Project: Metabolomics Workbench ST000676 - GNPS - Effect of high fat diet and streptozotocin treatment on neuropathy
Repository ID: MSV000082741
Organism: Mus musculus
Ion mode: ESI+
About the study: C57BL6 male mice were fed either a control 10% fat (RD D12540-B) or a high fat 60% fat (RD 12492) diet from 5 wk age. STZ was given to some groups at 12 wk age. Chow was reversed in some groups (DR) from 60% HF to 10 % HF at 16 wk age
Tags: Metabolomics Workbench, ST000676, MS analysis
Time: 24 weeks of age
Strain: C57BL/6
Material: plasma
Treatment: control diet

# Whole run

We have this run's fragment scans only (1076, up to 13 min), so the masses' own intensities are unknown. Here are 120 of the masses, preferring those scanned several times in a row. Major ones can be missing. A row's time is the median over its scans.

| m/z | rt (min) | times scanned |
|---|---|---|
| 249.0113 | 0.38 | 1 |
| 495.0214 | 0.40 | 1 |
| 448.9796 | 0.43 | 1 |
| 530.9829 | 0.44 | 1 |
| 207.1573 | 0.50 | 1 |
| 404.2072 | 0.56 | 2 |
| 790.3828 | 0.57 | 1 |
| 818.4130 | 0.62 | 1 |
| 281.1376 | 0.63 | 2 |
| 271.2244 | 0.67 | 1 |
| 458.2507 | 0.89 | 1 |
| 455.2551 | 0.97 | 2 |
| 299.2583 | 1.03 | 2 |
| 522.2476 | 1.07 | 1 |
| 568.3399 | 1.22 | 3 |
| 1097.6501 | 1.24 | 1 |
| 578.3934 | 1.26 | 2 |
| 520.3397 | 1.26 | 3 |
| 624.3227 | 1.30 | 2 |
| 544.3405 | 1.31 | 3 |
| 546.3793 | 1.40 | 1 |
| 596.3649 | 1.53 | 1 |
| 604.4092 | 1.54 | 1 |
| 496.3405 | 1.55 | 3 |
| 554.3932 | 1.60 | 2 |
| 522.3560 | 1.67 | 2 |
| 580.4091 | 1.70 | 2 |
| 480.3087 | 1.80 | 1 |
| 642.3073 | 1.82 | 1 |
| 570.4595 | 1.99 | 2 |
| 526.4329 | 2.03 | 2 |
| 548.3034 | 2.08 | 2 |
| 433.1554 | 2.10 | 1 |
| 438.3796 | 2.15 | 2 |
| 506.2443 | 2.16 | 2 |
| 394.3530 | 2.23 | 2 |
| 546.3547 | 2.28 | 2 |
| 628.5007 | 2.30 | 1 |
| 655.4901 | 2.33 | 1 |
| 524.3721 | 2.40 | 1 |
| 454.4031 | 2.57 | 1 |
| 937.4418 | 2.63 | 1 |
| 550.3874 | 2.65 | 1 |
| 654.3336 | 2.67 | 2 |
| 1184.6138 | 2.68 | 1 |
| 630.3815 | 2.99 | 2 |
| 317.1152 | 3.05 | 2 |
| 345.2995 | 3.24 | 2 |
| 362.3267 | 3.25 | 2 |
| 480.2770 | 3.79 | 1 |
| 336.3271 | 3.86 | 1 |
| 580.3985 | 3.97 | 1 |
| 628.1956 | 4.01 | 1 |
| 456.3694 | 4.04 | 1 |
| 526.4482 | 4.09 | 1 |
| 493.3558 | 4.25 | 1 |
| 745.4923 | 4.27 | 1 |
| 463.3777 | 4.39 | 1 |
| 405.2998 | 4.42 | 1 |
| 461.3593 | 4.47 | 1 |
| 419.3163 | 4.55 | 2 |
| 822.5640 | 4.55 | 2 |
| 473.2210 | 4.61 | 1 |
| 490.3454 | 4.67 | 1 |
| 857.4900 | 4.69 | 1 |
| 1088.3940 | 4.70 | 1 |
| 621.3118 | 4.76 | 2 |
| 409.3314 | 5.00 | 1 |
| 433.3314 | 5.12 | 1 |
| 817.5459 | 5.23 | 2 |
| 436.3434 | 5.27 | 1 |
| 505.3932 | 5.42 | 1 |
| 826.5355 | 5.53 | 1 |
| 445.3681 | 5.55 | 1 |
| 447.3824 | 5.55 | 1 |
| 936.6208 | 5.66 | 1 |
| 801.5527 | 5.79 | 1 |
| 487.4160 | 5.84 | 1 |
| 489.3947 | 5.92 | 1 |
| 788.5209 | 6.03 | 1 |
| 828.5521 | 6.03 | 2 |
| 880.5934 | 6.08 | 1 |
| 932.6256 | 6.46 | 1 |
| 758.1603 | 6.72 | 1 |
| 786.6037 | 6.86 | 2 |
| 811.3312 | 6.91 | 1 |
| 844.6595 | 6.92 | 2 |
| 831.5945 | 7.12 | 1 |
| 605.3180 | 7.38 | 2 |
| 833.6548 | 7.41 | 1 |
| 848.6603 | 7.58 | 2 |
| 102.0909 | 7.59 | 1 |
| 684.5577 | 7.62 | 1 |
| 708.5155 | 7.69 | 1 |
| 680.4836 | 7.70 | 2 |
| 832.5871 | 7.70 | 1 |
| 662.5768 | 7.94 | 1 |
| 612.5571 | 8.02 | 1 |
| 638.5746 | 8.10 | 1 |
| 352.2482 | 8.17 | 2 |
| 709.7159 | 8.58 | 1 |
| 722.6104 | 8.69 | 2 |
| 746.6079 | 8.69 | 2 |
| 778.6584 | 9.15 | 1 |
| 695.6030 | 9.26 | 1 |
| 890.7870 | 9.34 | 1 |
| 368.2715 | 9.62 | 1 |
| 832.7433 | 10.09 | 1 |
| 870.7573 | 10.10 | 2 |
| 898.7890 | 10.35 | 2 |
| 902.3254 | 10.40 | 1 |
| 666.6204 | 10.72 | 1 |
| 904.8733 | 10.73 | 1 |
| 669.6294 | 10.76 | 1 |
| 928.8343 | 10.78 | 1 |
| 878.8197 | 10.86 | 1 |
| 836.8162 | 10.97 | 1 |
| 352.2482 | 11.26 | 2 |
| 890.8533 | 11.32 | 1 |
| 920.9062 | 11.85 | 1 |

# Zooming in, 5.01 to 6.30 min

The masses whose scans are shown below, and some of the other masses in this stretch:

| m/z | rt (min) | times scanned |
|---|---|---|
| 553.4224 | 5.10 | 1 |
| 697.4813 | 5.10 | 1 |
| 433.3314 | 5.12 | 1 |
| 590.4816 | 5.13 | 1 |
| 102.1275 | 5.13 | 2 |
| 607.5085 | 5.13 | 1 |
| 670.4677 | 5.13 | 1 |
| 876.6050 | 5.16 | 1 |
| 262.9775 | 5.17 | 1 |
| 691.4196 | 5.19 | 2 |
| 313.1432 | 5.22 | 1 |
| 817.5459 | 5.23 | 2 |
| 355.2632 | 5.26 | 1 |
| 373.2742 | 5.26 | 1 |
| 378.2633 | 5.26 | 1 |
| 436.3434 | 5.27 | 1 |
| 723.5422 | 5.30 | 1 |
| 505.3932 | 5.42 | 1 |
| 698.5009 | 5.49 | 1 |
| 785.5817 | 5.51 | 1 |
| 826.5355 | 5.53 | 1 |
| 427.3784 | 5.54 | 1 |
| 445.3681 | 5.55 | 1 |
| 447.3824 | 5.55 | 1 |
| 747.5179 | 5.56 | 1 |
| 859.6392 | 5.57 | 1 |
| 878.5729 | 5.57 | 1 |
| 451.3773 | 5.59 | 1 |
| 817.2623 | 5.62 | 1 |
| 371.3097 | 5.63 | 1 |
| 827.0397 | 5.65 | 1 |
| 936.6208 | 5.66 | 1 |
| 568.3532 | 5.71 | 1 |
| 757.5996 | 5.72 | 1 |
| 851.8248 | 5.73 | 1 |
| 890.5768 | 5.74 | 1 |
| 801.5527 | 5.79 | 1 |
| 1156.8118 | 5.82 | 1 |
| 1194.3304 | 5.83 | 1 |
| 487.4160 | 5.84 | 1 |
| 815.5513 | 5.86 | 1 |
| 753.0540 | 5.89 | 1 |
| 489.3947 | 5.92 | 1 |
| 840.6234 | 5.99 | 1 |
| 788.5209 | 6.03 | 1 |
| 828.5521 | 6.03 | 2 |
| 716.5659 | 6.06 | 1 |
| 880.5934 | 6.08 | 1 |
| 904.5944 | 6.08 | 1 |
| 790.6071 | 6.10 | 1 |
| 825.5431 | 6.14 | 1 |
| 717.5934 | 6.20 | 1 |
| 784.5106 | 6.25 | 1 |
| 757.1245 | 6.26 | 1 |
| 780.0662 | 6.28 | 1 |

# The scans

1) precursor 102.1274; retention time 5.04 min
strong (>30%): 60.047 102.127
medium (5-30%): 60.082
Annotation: Best ion formula, uncertain: C6H16N+. Much of the strong signal is not assigned to this ion.

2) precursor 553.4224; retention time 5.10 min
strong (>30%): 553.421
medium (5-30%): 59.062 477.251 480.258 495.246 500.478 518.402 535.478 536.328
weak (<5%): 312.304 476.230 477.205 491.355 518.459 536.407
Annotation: Best ion formula, uncertain: C31H57N2O6+. Another ion of the same compound would help confirm this.

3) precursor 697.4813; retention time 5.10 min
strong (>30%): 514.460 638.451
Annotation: Best ion formula, uncertain: C39H70O8P+. Another ion of the same compound would help confirm this.

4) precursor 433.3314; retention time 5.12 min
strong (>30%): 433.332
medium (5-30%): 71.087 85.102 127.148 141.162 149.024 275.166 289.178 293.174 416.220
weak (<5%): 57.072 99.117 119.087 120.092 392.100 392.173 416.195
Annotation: Ion C27H45O4+, likely [M+H]+ of C27H44O4; structure open. Class: Benzene and substituted derivatives. A better scan would help confirm this.
Candidates for C27H44O4 [M+H]+, with the chance of each: 2-O-decyl 1-O-nonyl benzene-1,2-dicarboxylate, CCCCCCCCCCOC(=O)c1ccccc1C(=O)OCCCCCCCCC, p=0.13 | other, p=0.87
Peak formulas, by exact mass: 85.102 = C6H13+ | 127.148 = C9H19+ | 149.024 = C8H5O3+ | 289.178 = C18H25O3+ | 293.174 = C17H25O4+ | 433.332 = precursor

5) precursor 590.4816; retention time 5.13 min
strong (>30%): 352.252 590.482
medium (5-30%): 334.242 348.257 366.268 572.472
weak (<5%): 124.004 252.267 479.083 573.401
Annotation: Composition C33H68NO5S+; not identified further.
Peak formulas, by exact mass: 334.242 = C17H36NO3S+ | 348.257 = C18H38NO3S+ | 352.252 = C17H38NO4S+ | 366.268 = C18H40NO4S+ | 572.472 = C33H66NO4S+ loss of H2O | 590.482 = precursor

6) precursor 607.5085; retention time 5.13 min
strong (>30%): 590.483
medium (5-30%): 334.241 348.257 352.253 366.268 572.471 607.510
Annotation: Ion C33H71N2O5S+, likely [M+NH4]+ of C33H67NO5S; structure open. Class: Fatty Acyls.
Peak formulas, by exact mass: 334.241 = C17H36NO3S+ | 348.257 = C18H38NO3S+ | 352.253 = C17H38NO4S+ | 366.268 = C18H40NO4S+ | 572.471 = C33H66NO4S+ loss of H2O + NH3 | 590.483 = C33H68NO5S+ loss of NH3 | 607.510 = precursor

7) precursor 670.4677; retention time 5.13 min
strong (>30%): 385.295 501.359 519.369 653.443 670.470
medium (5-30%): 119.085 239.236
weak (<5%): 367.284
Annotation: Best ion formula, uncertain: C40H64NO7+.
Peak formulas, by exact mass: 119.085 = C9H11+ | 239.236 = C16H31O+ | 385.295 = C22H41O5+ | 501.359 = C31H49O5+ | 519.369 = C31H51O6+ | 653.443 = C40H61O7+ loss of NH3 | 670.470 = precursor

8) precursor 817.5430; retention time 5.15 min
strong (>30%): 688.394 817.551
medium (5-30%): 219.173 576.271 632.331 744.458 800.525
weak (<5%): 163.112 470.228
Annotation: Best ion formula, uncertain: C48H73N4O7+. A better scan would help confirm this.
Peak formulas, by exact mass: 163.112 = C11H15O+ | 219.173 = C15H23O+ | 470.228 = C25H32N3O6+ | 576.271 = C32H38N3O7+ | 632.331 = C36H46N3O7+ | 688.394 = C40H54N3O7+ | 744.458 = C44H62N3O7+ loss of C4H11N | 800.525 = C48H70N3O7+ loss of NH3 | 817.551 = precursor

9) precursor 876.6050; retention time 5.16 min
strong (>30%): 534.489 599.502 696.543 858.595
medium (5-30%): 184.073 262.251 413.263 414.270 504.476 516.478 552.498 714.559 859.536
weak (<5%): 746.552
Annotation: A weak lead: Hex2Cer 34:2;O3, C46H85NO14, [M+H]+.
Peak formulas, by exact mass: 262.251 = C18H32N+ | 414.270 = C18H40NO9+ | 504.476 = C33H62NO2+ | 516.478 = C34H62NO2+ | 534.489 = C34H64NO3+ | 552.498 = C34H66NO4+ | 696.543 = C40H74NO8+ | 746.552 = C44H76NO8+ | 858.595 = C46H84NO13+ loss of H2O

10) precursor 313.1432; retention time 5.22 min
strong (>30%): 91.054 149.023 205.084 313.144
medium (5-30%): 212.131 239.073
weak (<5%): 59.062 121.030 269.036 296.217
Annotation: [M+H]+ of C19H20O4; a weak lead is Benzyl butyl phthalate, CCCCOC(=O)c1ccccc1C(=O)OCc1ccccc1 or something close to it. A better scan would help confirm this.
Peak formulas, by exact mass: 91.054 = C7H7+ | 149.023 = C8H5O3+ | 313.144 = precursor

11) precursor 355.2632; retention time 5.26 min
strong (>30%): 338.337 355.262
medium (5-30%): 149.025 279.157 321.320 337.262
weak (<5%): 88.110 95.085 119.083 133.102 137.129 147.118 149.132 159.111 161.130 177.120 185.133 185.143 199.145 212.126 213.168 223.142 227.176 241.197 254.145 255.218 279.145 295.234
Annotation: Best ion formula, uncertain: C24H35O2+. Another ion of the same compound would help confirm this.

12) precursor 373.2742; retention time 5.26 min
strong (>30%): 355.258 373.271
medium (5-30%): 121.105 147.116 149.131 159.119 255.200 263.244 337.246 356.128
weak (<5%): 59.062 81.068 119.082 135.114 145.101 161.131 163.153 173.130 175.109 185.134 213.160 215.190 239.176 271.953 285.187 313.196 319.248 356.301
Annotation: Ion C24H37O3+, likely [M+H]+ of C24H36O3; structure open.

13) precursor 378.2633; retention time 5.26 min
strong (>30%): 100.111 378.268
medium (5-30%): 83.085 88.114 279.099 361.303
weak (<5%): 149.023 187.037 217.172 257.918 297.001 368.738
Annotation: Formula candidates: C22H36NO4+, score 0.38. Fragments with one fitting formula: 100.111 C6H14N+, 83.085 C6H11+.

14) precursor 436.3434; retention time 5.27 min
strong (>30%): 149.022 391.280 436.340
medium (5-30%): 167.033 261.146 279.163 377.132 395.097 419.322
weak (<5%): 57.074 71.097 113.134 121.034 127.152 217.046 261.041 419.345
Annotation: Composition C26H46NO4+; not identified further. A better scan would help confirm this.

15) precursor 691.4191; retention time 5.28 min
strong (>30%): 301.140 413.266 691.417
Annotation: Best ion formula, uncertain: C40H60NaO8+.
Peak formulas, by exact mass: 301.140 = C16H22NaO4+ | 691.417 = precursor

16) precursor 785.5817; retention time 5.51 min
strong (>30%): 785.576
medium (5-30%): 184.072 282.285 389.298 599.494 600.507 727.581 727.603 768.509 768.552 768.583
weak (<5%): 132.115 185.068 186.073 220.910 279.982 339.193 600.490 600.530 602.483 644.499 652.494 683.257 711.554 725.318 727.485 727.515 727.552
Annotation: Best ion formula, uncertain: C43H82N2O8P+.

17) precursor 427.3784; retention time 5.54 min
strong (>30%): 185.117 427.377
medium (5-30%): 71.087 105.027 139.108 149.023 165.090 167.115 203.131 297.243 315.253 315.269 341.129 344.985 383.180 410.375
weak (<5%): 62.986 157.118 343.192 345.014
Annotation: Ion C26H51O4+, likely [M+H]+ of C26H50O4; structure open. Class: Fatty Acyls.
Peak formulas, by exact mass: 165.090 = C10H13O2+ | 185.117 = C10H17O3+ | 297.243 = C18H33O3+ | 315.253 = C18H35O4+ | 427.377 = precursor

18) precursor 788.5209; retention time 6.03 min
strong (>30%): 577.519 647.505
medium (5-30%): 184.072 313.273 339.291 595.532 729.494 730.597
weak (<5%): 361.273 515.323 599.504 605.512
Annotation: Composition C45H75NO8P+; not identified further. Class: Glycerophospholipids.
Peak formulas, by exact mass: 184.072 = C5H15NO4P+ | 313.273 = C19H37O3+ | 361.273 = C23H37O3+ | 577.519 = C37H69O4+ | 647.505 = C43H67O4+

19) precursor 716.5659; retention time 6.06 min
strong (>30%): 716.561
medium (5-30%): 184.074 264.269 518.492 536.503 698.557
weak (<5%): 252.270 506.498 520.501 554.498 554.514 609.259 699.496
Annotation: C40H78NO9+ fits the precursor's mass; [M+H]+ of C40H77NO9. Structure not assigned.
Peak formulas, by exact mass: 264.269 = C18H34N+ | 518.492 = C34H64NO2+ | 536.503 = C34H66NO3+ | 698.557 = C40H76NO8+ loss of H2O | 716.561 = precursor

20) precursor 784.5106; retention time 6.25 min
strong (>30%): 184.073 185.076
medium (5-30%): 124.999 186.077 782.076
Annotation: Composition C40H76NNaO10P+; not identified further. Class: Glycerophospholipids. Another ion of the same compound would help confirm this.

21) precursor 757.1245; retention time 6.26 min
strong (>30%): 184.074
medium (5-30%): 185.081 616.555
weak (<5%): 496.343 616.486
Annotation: Formula candidates: C34H29O20+, score 0.23.

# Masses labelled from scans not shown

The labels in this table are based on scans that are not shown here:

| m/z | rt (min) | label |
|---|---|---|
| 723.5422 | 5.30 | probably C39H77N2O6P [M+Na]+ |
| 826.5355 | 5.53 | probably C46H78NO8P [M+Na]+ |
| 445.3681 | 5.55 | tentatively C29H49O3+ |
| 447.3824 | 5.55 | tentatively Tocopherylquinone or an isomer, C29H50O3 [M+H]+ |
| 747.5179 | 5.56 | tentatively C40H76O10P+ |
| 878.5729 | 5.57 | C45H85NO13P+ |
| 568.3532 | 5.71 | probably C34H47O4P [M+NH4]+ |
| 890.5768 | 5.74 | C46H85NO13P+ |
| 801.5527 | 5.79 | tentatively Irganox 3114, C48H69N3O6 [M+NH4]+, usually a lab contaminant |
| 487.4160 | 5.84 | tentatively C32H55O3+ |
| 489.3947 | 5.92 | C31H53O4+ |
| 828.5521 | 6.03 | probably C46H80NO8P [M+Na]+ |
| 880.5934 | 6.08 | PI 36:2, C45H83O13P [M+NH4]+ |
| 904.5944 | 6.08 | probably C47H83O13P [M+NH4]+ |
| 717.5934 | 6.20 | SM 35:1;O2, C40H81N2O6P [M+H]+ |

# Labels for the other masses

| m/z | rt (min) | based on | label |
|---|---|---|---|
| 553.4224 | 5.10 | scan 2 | tentatively C31H57N2O6+ |
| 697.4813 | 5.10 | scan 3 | tentatively C39H70O8P+ |
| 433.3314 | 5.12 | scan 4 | probably C27H44O4 [M+H]+ |
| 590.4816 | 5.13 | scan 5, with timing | probably [M+H]+ of the molecule that gives 607.5085 (C33H67NO5S) |
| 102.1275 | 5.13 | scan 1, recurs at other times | tentatively C6H16N+ (the spectrum may be mixed) (perhaps background, or a peak's tail) |
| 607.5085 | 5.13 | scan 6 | probably C33H67NO5S [M+NH4]+ |
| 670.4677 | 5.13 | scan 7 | tentatively C40H64NO7+ |
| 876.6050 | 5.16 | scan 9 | tentatively Hex2Cer 34:2;O3, C46H85NO14 [M+H]+ |
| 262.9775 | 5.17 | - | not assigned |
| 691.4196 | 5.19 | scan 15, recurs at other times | tentatively C40H60NaO8+ (perhaps background, or a peak's tail) |
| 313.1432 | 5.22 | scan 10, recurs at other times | tentatively Benzyl butyl phthalate or an isomer, C19H20O4 [M+H]+, usually a lab contaminant (perhaps background, or a peak's tail) |
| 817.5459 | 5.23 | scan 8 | tentatively C48H73N4O7+ |
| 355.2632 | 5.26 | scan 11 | tentatively C24H35O2+ |
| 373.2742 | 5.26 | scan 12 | probably C24H36O3 [M+H]+ |
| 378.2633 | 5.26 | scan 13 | not assigned |
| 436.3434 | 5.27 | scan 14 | probably C26H46NO4+ |
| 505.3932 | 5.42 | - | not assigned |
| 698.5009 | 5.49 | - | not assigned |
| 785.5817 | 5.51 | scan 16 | tentatively C43H82N2O8P+ |
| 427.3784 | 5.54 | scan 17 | probably C26H50O4 [M+H]+ |
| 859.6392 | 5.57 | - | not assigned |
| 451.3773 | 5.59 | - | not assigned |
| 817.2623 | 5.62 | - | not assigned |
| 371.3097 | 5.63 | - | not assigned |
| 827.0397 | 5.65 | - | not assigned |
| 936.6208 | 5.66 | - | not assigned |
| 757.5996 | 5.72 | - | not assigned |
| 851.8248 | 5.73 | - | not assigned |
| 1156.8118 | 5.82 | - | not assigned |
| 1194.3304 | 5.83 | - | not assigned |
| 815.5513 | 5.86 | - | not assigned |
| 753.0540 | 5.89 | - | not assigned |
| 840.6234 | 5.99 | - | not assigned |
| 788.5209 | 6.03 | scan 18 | C45H75NO8P+ |
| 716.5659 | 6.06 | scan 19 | probably C40H77NO9 [M+H]+ |
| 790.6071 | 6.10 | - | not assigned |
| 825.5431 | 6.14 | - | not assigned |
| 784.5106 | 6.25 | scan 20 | probably C40H76NNaO10P+ |
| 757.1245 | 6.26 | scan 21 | not assigned |
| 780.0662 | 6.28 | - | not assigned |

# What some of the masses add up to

- At 5.13 min, 2 masses probably come from one molecule, C33H67NO5S: 607.5085 [M+NH4]+ and 590.4816 [M+H]+.